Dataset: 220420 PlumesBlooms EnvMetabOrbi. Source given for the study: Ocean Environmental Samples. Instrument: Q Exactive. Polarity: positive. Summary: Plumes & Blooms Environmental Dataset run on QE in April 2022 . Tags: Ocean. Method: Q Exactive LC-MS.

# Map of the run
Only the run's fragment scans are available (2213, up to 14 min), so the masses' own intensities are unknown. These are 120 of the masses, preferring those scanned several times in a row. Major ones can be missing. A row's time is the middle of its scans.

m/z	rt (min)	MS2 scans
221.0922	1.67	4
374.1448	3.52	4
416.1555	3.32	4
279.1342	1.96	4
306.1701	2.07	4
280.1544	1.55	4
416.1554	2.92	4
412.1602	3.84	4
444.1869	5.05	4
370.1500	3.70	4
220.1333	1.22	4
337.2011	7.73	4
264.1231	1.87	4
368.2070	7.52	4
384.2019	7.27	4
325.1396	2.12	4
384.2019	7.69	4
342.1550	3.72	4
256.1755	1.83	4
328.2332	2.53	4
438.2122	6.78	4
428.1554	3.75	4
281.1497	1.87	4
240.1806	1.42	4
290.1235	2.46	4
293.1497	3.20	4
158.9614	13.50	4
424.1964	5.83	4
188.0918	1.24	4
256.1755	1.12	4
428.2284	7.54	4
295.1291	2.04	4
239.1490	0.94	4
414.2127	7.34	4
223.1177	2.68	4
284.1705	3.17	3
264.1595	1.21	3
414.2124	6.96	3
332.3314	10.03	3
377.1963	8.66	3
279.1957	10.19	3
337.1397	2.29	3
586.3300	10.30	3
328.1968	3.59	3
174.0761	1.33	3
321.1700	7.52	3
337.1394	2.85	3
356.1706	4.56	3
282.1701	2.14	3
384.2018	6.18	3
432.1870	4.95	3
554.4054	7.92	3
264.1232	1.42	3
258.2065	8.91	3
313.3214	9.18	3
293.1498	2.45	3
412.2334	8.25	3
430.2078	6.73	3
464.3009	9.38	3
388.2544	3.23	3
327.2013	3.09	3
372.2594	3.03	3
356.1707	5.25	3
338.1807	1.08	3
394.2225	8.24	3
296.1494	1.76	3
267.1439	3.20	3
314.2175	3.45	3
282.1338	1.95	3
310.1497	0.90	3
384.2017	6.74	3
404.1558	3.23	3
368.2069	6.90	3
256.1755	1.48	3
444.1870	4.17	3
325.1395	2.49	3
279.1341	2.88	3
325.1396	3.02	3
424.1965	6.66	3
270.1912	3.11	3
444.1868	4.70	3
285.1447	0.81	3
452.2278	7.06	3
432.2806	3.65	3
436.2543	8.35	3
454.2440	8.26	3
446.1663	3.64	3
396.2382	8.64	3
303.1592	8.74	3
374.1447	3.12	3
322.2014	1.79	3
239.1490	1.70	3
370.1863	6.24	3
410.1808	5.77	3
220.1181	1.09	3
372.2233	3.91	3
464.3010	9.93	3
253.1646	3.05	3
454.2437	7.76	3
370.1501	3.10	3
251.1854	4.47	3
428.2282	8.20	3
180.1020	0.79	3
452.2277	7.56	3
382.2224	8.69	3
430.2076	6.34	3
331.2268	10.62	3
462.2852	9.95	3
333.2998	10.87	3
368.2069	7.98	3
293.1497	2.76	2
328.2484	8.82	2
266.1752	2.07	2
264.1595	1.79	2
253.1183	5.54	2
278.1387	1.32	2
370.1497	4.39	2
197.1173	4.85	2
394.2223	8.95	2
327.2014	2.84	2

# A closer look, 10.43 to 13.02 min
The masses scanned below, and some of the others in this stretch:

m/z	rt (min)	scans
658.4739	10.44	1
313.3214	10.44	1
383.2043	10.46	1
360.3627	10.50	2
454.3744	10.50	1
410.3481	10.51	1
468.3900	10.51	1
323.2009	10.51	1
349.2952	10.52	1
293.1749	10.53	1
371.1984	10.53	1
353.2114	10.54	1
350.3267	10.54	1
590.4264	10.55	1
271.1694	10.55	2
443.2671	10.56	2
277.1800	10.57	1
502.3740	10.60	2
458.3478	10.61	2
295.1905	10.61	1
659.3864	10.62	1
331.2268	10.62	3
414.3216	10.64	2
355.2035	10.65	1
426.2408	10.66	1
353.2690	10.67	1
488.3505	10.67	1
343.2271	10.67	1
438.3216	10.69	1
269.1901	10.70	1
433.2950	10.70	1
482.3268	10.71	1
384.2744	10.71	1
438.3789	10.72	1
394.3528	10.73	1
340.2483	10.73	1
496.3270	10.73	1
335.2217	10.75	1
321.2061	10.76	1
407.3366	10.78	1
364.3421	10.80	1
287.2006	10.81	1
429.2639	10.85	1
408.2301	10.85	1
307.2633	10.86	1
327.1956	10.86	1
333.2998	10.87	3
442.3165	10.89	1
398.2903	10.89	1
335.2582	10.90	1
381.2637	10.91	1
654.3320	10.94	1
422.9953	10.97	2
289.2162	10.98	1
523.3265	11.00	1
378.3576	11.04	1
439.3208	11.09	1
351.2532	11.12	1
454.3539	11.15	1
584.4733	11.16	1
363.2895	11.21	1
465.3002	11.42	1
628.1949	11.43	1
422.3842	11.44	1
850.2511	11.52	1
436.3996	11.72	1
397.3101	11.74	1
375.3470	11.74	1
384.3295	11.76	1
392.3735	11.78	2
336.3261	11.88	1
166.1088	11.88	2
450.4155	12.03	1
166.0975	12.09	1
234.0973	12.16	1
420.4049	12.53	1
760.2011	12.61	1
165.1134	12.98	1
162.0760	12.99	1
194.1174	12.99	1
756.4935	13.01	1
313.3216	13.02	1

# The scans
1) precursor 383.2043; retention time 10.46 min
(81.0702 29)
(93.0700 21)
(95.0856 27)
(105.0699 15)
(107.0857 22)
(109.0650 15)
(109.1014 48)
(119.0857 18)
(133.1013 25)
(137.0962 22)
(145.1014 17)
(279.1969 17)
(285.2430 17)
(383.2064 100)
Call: Tentatively Tributyl citrate, CCCCOC(=O)CC(O)(CC(=O)OCCCC)C(=O)OCCCC or a related isomer (C18H32O7, [M+Na]+). Another ion of the same compound would help confirm this.
Fragment ions: 383.2064: C18H32NaO7+ precursor; 145.1014: C11H13+; 137.0962: C9H13O+; 133.1013: C10H13+; 119.0857: C9H11+; 109.1014: C8H13+; 109.0650: C7H9O+; 107.0857: C8H11+; 105.0699: C8H9+; 95.0856: C7H11+; 93.0700: C7H9+; 81.0702: C6H9+

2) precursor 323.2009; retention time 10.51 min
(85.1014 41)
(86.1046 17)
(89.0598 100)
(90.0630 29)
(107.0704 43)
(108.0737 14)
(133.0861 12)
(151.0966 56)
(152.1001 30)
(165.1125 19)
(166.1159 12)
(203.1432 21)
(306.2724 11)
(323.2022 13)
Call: Best ion formula, uncertain: C22H27O2+. This scan alone may not settle the call. Some main peaks are unassigned, so the spectrum may be mixed.

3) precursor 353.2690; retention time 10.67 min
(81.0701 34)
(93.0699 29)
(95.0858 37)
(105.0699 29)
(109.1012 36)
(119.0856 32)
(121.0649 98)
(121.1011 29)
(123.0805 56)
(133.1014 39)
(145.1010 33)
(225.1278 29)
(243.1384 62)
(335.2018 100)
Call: Best ion formula, uncertain: C21H37O4+.
Fragment ions: 145.1010: C11H13+; 133.1014: C10H13+; 123.0805: C8H11O+; 121.1011: C9H13+; 121.0649: C8H9O+; 119.0856: C9H11+; 109.1012: C8H13+; 105.0699: C8H9+; 95.0858: C7H11+; 93.0699: C7H9+; 81.0701: C6H9+

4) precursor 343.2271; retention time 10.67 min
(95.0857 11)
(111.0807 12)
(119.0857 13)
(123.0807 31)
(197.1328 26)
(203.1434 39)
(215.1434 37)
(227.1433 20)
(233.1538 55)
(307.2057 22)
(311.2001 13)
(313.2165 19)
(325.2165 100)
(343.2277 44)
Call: Ion formula C22H31O3+; adduct and structure open.
Fragment ions: 343.2277: C22H31O3+ precursor; 325.2165: C22H29O2+ (H2O lost); 313.2165: C21H29O2+ (CH2O lost); 311.2001: C21H27O2+ (CH4O lost); 307.2057: C22H27O+ (2 H2O lost); 233.1538: C15H21O2+; 227.1433: C16H19O+; 215.1434: C15H19O+; 203.1434: C14H19O+; 197.1328: C15H17+; 123.0807: C8H11O+; 119.0857: C9H11+; 111.0807: C7H11O+; 95.0857: C7H11+

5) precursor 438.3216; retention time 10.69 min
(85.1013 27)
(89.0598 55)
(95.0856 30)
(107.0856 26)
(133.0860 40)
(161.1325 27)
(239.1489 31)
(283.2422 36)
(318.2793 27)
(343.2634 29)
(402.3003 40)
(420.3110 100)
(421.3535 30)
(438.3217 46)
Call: Ion formula C25H44NO5+; adduct and structure open.
Fragment ions: 438.3217: C25H44NO5+ precursor; 420.3110: C25H42NO4+ (H2O lost); 402.3003: C25H40NO3+ (2 H2O lost); 343.2634: C23H35O2+; 318.2793: C21H36NO+; 161.1325: C12H17+; 107.0856: C8H11+; 95.0856: C7H11+; 85.1013: C6H13+

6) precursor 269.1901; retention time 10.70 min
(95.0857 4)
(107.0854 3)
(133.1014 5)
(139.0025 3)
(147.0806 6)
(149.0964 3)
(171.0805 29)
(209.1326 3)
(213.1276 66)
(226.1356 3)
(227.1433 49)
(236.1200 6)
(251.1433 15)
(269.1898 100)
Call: Ion formula C19H25O+; adduct and structure open.
Fragment ions: 269.1898: C19H25O+ precursor; 227.1433: C16H19O+ (C3H6 lost); 213.1276: C15H17O+ (C4H8 lost); 209.1326: C16H17+ (C3H8O lost); 171.0805: C12H11O+ (C7H14 lost); 149.0964: C10H13O+; 147.0806: C10H11O+; 133.1014: C10H13+; 95.0857: C7H11+

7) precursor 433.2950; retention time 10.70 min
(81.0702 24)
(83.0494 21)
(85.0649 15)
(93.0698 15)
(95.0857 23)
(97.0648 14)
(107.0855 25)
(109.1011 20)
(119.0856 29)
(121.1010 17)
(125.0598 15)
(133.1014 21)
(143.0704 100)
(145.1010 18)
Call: Ion formula C26H41O5+; adduct and structure open.
Fragment ions: 145.1010: C11H13+; 143.0704: C7H11O3+; 133.1014: C10H13+; 125.0598: C7H9O2+; 121.1010: C9H13+; 119.0856: C9H11+; 109.1011: C8H13+; 107.0855: C8H11+; 97.0648: C6H9O+; 95.0857: C7H11+; 93.0698: C7H9+; 85.0649: C5H9O+; 83.0494: C5H7O+; 81.0702: C6H9+

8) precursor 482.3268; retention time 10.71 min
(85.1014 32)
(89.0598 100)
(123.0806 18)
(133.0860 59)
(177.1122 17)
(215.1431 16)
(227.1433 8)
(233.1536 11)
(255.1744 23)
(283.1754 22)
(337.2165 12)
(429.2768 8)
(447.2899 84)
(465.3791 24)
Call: Likely formula C30H40O4 ([M+NH4]+, ion C30H44NO4+).
Fragment ions: 447.2899: C30H39O3+ (H2O + NH3 lost); 337.2165: C23H29O2+; 255.1744: C18H23O+; 233.1536: C15H21O2+; 227.1433: C16H19O+; 215.1431: C15H19O+; 123.0806: C8H11O+; 85.1014: C6H13+

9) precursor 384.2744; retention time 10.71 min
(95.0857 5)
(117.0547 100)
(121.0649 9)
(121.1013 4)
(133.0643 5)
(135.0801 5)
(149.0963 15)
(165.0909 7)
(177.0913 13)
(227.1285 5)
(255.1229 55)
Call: Likely formula C21H34O5 ([M+NH4]+, ion C21H38NO5+).
Fragment ions: 255.1229: C13H19O5+; 227.1285: C12H19O4+; 177.0913: C11H13O2+; 165.0909: C10H13O2+; 149.0963: C10H13O+; 135.0801: C9H11O+; 133.0643: C9H9O+; 121.0649: C8H9O+; 117.0547: C5H9O3+; 95.0857: C7H11+
Candidates for C21H34O5 [M+NH4]+, with the chance of each: 0.17 COC(=O)COCCOCCOc1ccc(C(C)(C)CC(C)(C)C)cc1 (in silico); 0.83 not listed

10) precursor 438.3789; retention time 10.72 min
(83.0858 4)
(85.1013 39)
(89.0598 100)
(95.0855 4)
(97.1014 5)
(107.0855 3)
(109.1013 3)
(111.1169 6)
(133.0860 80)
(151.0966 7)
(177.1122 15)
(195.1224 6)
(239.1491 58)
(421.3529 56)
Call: Likely formula C23H48O6 ([M+NH4]+, ion C23H52NO6+). Class: Organooxygen compounds.
Fragment ions: 421.3529: C23H49O6+ (NH3 lost); 239.1491: C10H23O6+; 195.1224: C8H19O5+; 151.0966: C6H15O4+; 111.1169: C8H15+; 97.1014: C7H13+; 85.1013: C6H13+

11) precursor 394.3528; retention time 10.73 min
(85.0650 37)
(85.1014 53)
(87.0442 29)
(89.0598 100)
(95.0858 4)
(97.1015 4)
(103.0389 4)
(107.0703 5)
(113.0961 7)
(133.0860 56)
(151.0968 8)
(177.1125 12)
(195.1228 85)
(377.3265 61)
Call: Likely formula C21H44O5 ([M+NH4]+, ion C21H48NO5+).
Fragment ions: 377.3265: C21H45O5+ (NH3 lost); 195.1228: C8H19O5+; 151.0968: C6H15O4+; 113.0961: C7H13O+; 107.0703: C4H11O3+; 97.1015: C7H13+; 95.0858: C7H11+; 87.0442: C4H7O2+; 85.1014: C6H13+; 85.0650: C5H9O+
Candidates for C21H44O5 [M+NH4]+, with the chance of each: 0.39 2-[2-[2-(2-tridecoxyethoxy)ethoxy]ethoxy]ethanol, CCCCCCCCCCCCCOCCOCCOCCOCCO; 0.11 2-[2-[2-[2-(11-methyldodecoxy)ethoxy]ethoxy]ethoxy]ethanol, CC(C)CCCCCCCCCCOCCOCCOCCOCCO; 0.03 CCCCCCCCCC(C)CCOCCOCCOCCOCCO (in silico); 0.47 not listed

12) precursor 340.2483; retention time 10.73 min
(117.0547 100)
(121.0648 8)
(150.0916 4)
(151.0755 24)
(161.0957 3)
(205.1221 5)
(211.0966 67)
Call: Ion formula C19H34NO4+; adduct and structure open.
Fragment ions: 211.0966: C11H15O4+; 151.0755: C9H11O2+; 150.0916: C9H12NO+; 121.0648: C8H9O+; 117.0547: C5H9O3+

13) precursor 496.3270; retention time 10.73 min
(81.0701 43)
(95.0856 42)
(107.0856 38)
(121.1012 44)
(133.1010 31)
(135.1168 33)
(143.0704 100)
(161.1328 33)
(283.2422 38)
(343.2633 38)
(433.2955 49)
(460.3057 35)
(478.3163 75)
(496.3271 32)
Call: Ion formula C27H46NO7+; adduct and structure open.
Fragment ions: 496.3271: C27H46NO7+ precursor; 478.3163: C27H44NO6+ (H2O lost); 460.3057: C27H42NO5+ (2 H2O lost); 433.2955: C26H41O5+ (CH5NO2 lost); 343.2633: C23H35O2+; 283.2422: C21H31+; 161.1328: C12H17+; 143.0704: C7H11O3+; 135.1168: C10H15+; 133.1010: C10H13+; 121.1012: C9H13+; 107.0856: C8H11+; 95.0856: C7H11+; 81.0701: C6H9+

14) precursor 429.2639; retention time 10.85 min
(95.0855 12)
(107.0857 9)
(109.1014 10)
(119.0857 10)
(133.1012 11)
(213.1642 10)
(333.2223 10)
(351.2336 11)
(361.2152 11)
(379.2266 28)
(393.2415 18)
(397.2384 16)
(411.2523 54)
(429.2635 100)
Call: Ion formula C26H37O5+; adduct and structure open.
Fragment ions: 429.2635: C26H37O5+ precursor; 411.2523: C26H35O4+ (H2O lost); 397.2384: C25H33O4+ (CH4O lost); 379.2266: C25H31O3+; 333.2223: C24H29O+; 213.1642: C16H21+; 133.1012: C10H13+; 119.0857: C9H11+; 109.1014: C8H13+; 107.0857: C8H11+; 95.0855: C7H11+

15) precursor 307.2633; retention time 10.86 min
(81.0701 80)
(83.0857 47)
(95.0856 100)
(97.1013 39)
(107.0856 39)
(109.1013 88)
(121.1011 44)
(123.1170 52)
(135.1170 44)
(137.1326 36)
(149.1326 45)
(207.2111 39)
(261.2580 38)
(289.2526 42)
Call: Likely formula C20H34O2 ([M+H]+, ion C20H35O2+).
Fragment ions: 289.2526: C20H33O+ (H2O lost); 261.2580: C19H33+ (CH2O2 lost); 207.2111: C15H27+; 149.1326: C11H17+; 137.1326: C10H17+; 135.1170: C10H15+; 123.1170: C9H15+; 121.1011: C9H13+; 109.1013: C8H13+; 107.0856: C8H11+; 97.1013: C7H13+; 95.0856: C7H11+; 83.0857: C6H11+; 81.0701: C6H9+

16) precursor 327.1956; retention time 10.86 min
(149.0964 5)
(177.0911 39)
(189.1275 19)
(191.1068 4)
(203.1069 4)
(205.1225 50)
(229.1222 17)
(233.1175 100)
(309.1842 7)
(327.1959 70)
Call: Ion formula C21H27O3+; adduct and structure open.
Fragment ions: 327.1959: C21H27O3+ precursor; 309.1842: C21H25O2+ (H2O lost); 233.1175: C14H17O3+ (C7H10 lost); 229.1222: C15H17O2+ (C6H10O lost); 205.1225: C13H17O2+; 189.1275: C13H17O+; 177.0911: C11H13O2+; 149.0964: C10H13O+

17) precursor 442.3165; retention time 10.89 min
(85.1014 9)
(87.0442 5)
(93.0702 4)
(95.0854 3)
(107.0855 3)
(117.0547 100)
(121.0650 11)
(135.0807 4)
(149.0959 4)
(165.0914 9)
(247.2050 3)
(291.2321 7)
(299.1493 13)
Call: Tentatively CCCCCCCCCc1ccc(OCCOCCOCCOCC(=O)OC)cc1 or a related isomer (C24H40O6, [M+NH4]+).
Fragment ions: 299.1493: C15H23O6+; 291.2321: C19H31O2+; 165.0914: C10H13O2+; 149.0959: C10H13O+; 135.0807: C9H11O+; 121.0650: C8H9O+; 117.0547: C5H9O3+; 87.0442: C4H7O2+; 85.1014: C6H13+
Candidates for C24H40O6 [M+NH4]+, with the chance of each: 0.43 CCCCCCCCCc1ccc(OCCOCCOCCOCC(=O)OC)cc1; 0.04 CCCCCCC(C)(C)c1ccc(OCCOCCOCCOCC(=O)OC)cc1 (in silico); 0.53 not listed

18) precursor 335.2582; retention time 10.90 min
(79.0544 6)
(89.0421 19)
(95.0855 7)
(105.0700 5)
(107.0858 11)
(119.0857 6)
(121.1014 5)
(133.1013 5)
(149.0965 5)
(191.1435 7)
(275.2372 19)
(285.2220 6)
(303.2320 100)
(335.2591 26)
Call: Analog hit: a known compound | CC1=C(CCC(C)CC(=O)O)C2(C)CCCC(C)(C)C2C(=O)C1 | [M+H]+ | delta +14.0157 | +CH2. Likely C21H34O3, observed as [M+H]+. The link is tentative.
Fragment ions: 335.2591: C21H35O3+ precursor; 303.2320: C20H31O2+ (CH4O lost); 285.2220: C20H29O+; 275.2372: C19H31O+ (C2H4O2 lost); 191.1435: C13H19O+; 149.0965: C10H13O+; 133.1013: C10H13+; 121.1014: C9H13+; 119.0857: C9H11+; 107.0858: C8H11+; 105.0700: C8H9+; 95.0855: C7H11+; 79.0544: C6H7+

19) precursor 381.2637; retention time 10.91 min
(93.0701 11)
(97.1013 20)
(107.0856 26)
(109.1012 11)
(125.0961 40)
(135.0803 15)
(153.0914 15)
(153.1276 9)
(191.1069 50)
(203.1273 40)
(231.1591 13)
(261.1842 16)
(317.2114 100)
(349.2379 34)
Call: Likely formula C22H36O5 ([M+H]+, ion C22H37O5+).
Fragment ions: 349.2379: C21H33O4+ (CH4O lost); 317.2114: C20H29O3+; 261.1842: C17H25O2+; 231.1591: C12H23O4+; 203.1273: C10H19O4+; 191.1069: C12H15O2+; 153.1276: C10H17O+; 153.0914: C9H13O2+; 135.0803: C9H11O+; 125.0961: C8H13O+; 109.1012: C8H13+; 107.0856: C8H11+; 97.1013: C7H13+; 93.0701: C7H9+

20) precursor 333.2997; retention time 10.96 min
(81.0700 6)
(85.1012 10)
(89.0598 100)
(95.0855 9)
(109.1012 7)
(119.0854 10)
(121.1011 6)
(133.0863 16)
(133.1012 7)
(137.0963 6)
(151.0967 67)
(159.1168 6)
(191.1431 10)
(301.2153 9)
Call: Likely formula C19H40O4 ([M+H]+, ion C19H41O4+).
Fragment ions: 151.0967: C6H15O4+; 137.0963: C9H13O+; 133.1012: C10H13+; 121.1011: C9H13+; 119.0854: C9H11+; 109.1012: C8H13+; 95.0855: C7H11+; 85.1012: C6H13+; 81.0700: C6H9+
Candidates for C19H40O4 [M+H]+, with the chance of each: 0.51 2-[2-(2-tridecoxyethoxy)ethoxy]ethanol, CCCCCCCCCCCCCOCCOCCOCCO; 0.49 not listed

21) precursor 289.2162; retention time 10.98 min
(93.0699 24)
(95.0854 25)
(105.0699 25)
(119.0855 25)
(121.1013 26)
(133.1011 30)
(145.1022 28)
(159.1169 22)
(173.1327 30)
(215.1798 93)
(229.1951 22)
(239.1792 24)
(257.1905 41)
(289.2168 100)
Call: Ion formula C19H29O2+; adduct and structure open.
Fragment ions: 289.2168: C19H29O2+ precursor; 257.1905: C18H25O+ (CH4O lost); 239.1792: C18H23+; 229.1951: C17H25+ (C2H4O2 lost); 215.1798: C16H23+ (C3H6O2 lost); 173.1327: C13H17+; 159.1169: C12H15+; 145.1022: C11H13+; 133.1011: C10H13+; 121.1013: C9H13+; 119.0855: C9H11+; 105.0699: C8H9+; 95.0854: C7H11+; 93.0699: C7H9+

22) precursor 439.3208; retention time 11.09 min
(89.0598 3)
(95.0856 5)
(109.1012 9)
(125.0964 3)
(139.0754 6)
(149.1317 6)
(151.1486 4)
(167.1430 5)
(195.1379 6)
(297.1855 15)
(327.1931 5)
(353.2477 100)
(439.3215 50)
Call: Ion formula C29H43O3+; adduct and structure open.
Fragment ions: 439.3215: C29H43O3+ precursor; 353.2477: C24H33O2+ (C5H10O lost); 297.1855: C20H25O2+; 195.1379: C12H19O2+; 167.1430: C11H19O+; 149.1317: C11H17+; 139.0754: C8H11O2+; 109.1012: C8H13+; 95.0856: C7H11+

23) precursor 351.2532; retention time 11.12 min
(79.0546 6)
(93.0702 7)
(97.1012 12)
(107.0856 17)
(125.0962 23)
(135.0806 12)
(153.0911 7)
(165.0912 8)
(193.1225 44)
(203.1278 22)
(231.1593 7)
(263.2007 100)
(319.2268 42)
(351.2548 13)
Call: Likely formula C21H34O4 ([M+H]+, ion C21H35O4+).
Fragment ions: 351.2548: C21H35O4+ precursor; 319.2268: C20H31O3+ (CH4O lost); 263.2007: C17H27O2+ (C4H8O2 lost); 231.1593: C12H23O4+; 203.1278: C10H19O4+; 193.1225: C12H17O2+; 165.0912: C10H13O2+; 153.0911: C9H13O2+; 135.0806: C9H11O+; 125.0962: C8H13O+; 107.0856: C8H11+; 97.1012: C7H13+; 93.0702: C7H9+; 79.0546: C6H7+

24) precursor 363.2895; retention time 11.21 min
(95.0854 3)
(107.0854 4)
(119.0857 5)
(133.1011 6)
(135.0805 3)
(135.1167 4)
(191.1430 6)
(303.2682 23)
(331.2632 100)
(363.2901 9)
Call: Ion formula C23H39O3+; adduct and structure open.
Fragment ions: 363.2901: C23H39O3+ precursor; 331.2632: C22H35O2+ (CH4O lost); 303.2682: C21H35O+ (C2H4O2 lost); 191.1430: C13H19O+; 133.1011: C10H13+; 119.0857: C9H11+

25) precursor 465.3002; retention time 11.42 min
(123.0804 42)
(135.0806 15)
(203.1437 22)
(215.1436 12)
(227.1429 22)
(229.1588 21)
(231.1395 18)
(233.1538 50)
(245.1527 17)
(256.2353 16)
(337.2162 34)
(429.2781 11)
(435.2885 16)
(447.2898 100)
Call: Best ion formula, uncertain: C30H41O4+.
Fragment ions: 447.2898: C30H39O3+ (H2O lost); 435.2885: C29H39O3+ (CH2O lost); 429.2781: C30H37O2+ (2 H2O lost); 337.2162: C23H29O2+; 233.1538: C15H21O2+; 229.1588: C16H21O+; 227.1429: C16H19O+; 215.1436: C15H19O+; 203.1437: C14H19O+; 135.0806: C9H11O+; 123.0804: C8H11O+

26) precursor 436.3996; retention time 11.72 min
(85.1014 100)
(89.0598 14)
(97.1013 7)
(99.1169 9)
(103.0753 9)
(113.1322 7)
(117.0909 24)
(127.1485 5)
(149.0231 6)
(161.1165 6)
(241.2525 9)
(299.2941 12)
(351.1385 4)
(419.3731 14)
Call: Likely formula C24H50O5 ([M+NH4]+, ion C24H54NO5+). Class: Organooxygen compounds.
Fragment ions: 419.3731: C24H51O5+ (NH3 lost); 161.1165: C8H17O3+; 127.1485: C9H19+; 117.0909: C6H13O2+; 113.1322: C8H17+; 103.0753: C5H11O2+; 99.1169: C7H15+; 97.1013: C7H13+; 85.1014: C6H13+
Candidates for C24H50O5 [M+NH4]+, with the chance of each: 0.07 CCCCCCCCCCCCCOCC(C)OCC(C)OCC(C)OCCO (in silico); 0.06 CCCCCCCCCCCCCOCC(C)OCC(C)OCCOCCOC (in silico); 0.87 not listed

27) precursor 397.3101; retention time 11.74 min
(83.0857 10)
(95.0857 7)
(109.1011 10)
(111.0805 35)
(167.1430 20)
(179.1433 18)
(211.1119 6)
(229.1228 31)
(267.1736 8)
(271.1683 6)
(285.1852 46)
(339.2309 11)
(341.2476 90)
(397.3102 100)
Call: Best ion formula, uncertain: C27H41O2+.
Fragment ions: 397.3102: C27H41O2+ precursor; 341.2476: C23H33O2+ (C4H8 lost); 285.1852: C19H25O2+; 229.1228: C15H17O2+; 211.1119: C15H15O+; 179.1433: C12H19O+; 167.1430: C11H19O+; 111.0805: C7H11O+; 109.1011: C8H13+; 95.0857: C7H11+; 83.0857: C6H11+

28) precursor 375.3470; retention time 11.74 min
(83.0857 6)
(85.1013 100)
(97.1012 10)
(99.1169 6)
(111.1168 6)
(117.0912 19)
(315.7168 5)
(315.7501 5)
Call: Ion formula C22H47O4+; adduct and structure open.
Fragment ions: 117.0912: C6H13O2+; 111.1168: C8H15+; 99.1169: C7H15+; 97.1012: C7H13+; 85.1013: C6H13+; 83.0857: C6H11+

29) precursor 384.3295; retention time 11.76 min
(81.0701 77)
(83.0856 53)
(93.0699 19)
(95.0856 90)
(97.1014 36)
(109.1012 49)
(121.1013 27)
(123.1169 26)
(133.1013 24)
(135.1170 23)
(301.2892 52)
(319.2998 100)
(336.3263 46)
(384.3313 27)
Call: Likely formula C23H45NOS ([M+H]+, ion C23H46NOS+).
Fragment ions: 384.3313: C23H46NOS+ precursor; 336.3263: C22H42NO+ (CH4S lost); 319.2998: C22H39O+; 301.2892: C22H37+; 135.1170: C10H15+; 133.1013: C10H13+; 123.1169: C9H15+; 121.1013: C9H13+; 109.1012: C8H13+; 97.1014: C7H13+; 95.0856: C7H11+; 93.0699: C7H9+; 83.0856: C6H11+; 81.0701: C6H9+

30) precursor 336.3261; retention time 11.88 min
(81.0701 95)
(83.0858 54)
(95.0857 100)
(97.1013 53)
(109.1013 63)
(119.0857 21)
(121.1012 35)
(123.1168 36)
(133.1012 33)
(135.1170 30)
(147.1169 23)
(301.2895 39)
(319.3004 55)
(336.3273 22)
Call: Likely formula C22H41NO ([M+H]+, ion C22H42NO+).
Fragment ions: 336.3273: C22H42NO+ precursor; 319.3004: C22H39O+ (NH3 lost); 301.2895: C22H37+ (H2O + NH3 lost); 147.1169: C11H15+; 135.1170: C10H15+; 133.1012: C10H13+; 123.1168: C9H15+; 121.1012: C9H13+; 119.0857: C9H11+; 109.1013: C8H13+; 97.1013: C7H13+; 95.0857: C7H11+; 83.0858: C6H11+; 81.0701: C6H9+

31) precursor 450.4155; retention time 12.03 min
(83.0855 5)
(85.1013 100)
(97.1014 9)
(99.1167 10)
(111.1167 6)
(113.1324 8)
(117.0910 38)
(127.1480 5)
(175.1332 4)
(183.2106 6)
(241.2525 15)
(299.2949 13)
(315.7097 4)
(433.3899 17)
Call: Likely formula C25H52O5 ([M+NH4]+, ion C25H56NO5+).
Fragment ions: 433.3899: C25H53O5+ (NH3 lost); 241.2525: C16H33O+; 183.2106: C13H27+; 175.1332: C9H19O3+; 127.1480: C9H19+; 117.0910: C6H13O2+; 113.1324: C8H17+; 111.1167: C8H15+; 99.1167: C7H15+; 97.1014: C7H13+; 85.1013: C6H13+; 83.0855: C6H11+
Candidates for C25H52O5 [M+NH4]+, with the chance of each: 0.17 CCCCCCCCCCCCCOCC(C)OCC(C)OCC(C)OCC(C)O (in silico); 0.03 CC(C)CCCCCCCCCCOCC(C)OCC(C)OCC(C)OCC(C)O (in silico); 0.80 not listed

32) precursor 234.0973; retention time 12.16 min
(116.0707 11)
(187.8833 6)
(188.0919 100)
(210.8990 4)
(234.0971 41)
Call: Likely formula C9H15NO6 ([M+H]+, ion C9H16NO6+). Class: Carboxylic acids and derivatives.
Fragment ions: 234.0971: C9H16NO6+ precursor; 188.0919: C8H14NO4+ (CH2O2 lost); 116.0707: C5H10NO2+
Candidates for C9H15NO6 [M+H]+, with the chance of each: 0.21 2-[bis(1-carboxyethyl)amino]propanoic acid, CC(C(=O)O)N(C(C)C(=O)O)C(C)C(=O)O; 0.08 2-[[(1S)-1-carboxyethyl]amino]hexanedioic acid, CC(NC(CCCC(=O)O)C(=O)O)C(=O)O; 0.71 not listed

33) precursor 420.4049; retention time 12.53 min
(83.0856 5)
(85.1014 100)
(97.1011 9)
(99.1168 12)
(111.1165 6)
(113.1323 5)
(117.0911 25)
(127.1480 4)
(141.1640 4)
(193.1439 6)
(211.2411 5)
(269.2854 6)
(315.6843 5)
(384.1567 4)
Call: Likely formula C24H50O4 ([M+NH4]+, ion C24H54NO4+).
Fragment ions: 193.1439: C9H21O4+; 141.1640: C10H21+; 127.1480: C9H19+; 117.0911: C6H13O2+; 113.1323: C8H17+; 111.1165: C8H15+; 99.1168: C7H15+; 97.1011: C7H13+; 85.1014: C6H13+; 83.0856: C6H11+
Candidates for C24H50O4 [M+NH4]+, with the chance of each: 0.15 CCCCCCCCCCCCCCCOCC(C)OCC(C)OCC(C)O (in silico); 0.05 2-[2-(2-pentadecoxypropoxy)propoxy]propan-1-ol, CCCCCCCCCCCCCCCOC(C)COC(C)COC(C)CO; 0.80 not listed

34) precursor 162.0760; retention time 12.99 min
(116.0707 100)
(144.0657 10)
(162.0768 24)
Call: Likely formula C6H11NO4 ([M+H]+, ion C6H12NO4+).
Fragment ions: 162.0768: C6H12NO4+ precursor; 144.0657: C6H10NO3+ (H2O lost); 116.0707: C5H10NO2+ (CH2O2 lost)

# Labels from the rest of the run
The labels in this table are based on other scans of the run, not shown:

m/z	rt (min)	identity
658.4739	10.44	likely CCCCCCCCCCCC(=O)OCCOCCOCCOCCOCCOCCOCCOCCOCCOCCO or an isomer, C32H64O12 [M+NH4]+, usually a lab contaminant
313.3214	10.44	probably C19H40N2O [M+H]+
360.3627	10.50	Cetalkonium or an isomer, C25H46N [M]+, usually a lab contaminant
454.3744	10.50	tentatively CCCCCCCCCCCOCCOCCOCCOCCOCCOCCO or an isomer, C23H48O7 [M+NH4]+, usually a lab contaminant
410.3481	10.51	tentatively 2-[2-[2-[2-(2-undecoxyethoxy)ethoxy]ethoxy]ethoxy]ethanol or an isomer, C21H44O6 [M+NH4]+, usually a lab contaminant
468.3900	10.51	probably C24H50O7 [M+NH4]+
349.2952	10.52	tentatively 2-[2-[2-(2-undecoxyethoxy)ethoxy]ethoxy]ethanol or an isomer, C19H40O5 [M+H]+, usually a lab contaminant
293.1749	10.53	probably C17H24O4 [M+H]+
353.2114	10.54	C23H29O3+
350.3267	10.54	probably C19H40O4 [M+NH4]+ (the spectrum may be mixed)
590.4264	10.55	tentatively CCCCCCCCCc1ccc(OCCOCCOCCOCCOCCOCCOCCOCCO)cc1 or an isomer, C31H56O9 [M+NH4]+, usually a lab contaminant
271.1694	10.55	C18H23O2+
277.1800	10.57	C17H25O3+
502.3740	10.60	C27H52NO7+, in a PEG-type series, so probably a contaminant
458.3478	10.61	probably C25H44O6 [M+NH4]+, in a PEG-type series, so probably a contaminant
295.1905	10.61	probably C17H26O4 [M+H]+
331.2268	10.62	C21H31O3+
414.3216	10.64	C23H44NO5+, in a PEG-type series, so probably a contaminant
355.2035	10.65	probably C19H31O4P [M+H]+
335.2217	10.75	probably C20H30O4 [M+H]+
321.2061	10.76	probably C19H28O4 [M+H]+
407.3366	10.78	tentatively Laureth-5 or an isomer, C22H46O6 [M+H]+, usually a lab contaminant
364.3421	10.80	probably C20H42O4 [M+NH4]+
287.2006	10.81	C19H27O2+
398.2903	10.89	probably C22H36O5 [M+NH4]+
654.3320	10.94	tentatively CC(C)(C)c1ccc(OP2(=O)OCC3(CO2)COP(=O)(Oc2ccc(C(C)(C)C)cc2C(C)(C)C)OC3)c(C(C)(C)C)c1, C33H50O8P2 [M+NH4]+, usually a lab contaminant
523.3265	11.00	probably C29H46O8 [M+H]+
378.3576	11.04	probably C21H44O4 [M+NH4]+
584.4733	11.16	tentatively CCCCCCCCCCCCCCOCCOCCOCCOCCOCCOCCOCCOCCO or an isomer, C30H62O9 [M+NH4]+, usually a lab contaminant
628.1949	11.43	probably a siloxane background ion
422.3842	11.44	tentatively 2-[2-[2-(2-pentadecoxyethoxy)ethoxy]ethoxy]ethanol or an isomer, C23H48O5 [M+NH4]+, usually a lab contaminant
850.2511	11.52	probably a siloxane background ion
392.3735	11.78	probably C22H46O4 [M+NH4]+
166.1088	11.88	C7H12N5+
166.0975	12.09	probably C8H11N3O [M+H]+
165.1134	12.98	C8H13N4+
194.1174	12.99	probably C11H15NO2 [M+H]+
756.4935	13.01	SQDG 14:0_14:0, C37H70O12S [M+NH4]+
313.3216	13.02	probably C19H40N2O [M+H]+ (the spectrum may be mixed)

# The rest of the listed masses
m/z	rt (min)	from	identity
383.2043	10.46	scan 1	tentatively Tributyl citrate or an isomer, C18H32O7 [M+Na]+, usually a lab contaminant
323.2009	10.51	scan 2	tentatively C22H27O2+ (the spectrum may be mixed)
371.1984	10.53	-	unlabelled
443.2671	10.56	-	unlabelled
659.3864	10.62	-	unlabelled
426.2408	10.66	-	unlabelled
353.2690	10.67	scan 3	tentatively C21H37O4+
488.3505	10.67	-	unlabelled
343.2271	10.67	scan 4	C22H31O3+
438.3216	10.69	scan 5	C25H44NO5+
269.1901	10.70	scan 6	C19H25O+
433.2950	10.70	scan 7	C26H41O5+
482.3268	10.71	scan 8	probably C30H40O4 [M+NH4]+
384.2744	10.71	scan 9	probably C21H34O5 [M+NH4]+
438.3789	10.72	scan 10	probably C23H48O6 [M+NH4]+
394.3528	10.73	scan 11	probably C21H44O5 [M+NH4]+
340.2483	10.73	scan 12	C19H34NO4+
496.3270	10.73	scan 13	C27H46NO7+
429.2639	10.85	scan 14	C26H37O5+
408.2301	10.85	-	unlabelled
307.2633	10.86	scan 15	probably C20H34O2 [M+H]+
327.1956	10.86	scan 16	C21H27O3+
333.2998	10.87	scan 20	probably C19H40O4 [M+H]+
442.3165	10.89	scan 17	tentatively CCCCCCCCCc1ccc(OCCOCCOCCOCC(=O)OC)cc1 or an isomer, C24H40O6 [M+NH4]+, usually a lab contaminant
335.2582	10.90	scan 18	probably C21H34O3 [M+H]+
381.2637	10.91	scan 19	probably C22H36O5 [M+H]+
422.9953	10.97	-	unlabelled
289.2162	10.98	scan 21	C19H29O2+
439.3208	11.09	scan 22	C29H43O3+
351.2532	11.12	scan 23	probably C21H34O4 [M+H]+
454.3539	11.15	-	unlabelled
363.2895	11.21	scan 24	C23H39O3+
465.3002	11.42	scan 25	tentatively C30H41O4+
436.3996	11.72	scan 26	probably C24H50O5 [M+NH4]+
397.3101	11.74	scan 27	tentatively C27H41O2+
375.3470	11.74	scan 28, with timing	probably [M+H]+ of the molecule that gives 392.3735 (C22H46O4)
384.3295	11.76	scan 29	probably C23H45NOS [M+H]+
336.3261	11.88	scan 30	probably C22H41NO [M+H]+
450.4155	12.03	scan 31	probably C25H52O5 [M+NH4]+
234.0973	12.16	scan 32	probably C9H15NO6 [M+H]+
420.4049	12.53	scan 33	probably C24H50O4 [M+NH4]+
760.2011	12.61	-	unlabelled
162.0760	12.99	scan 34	probably C6H11NO4 [M+H]+

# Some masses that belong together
- At 11.78 min, 2 masses probably come from one molecule, C22H46O4: 392.3735 [M+NH4]+ and 375.3470 [M+H]+.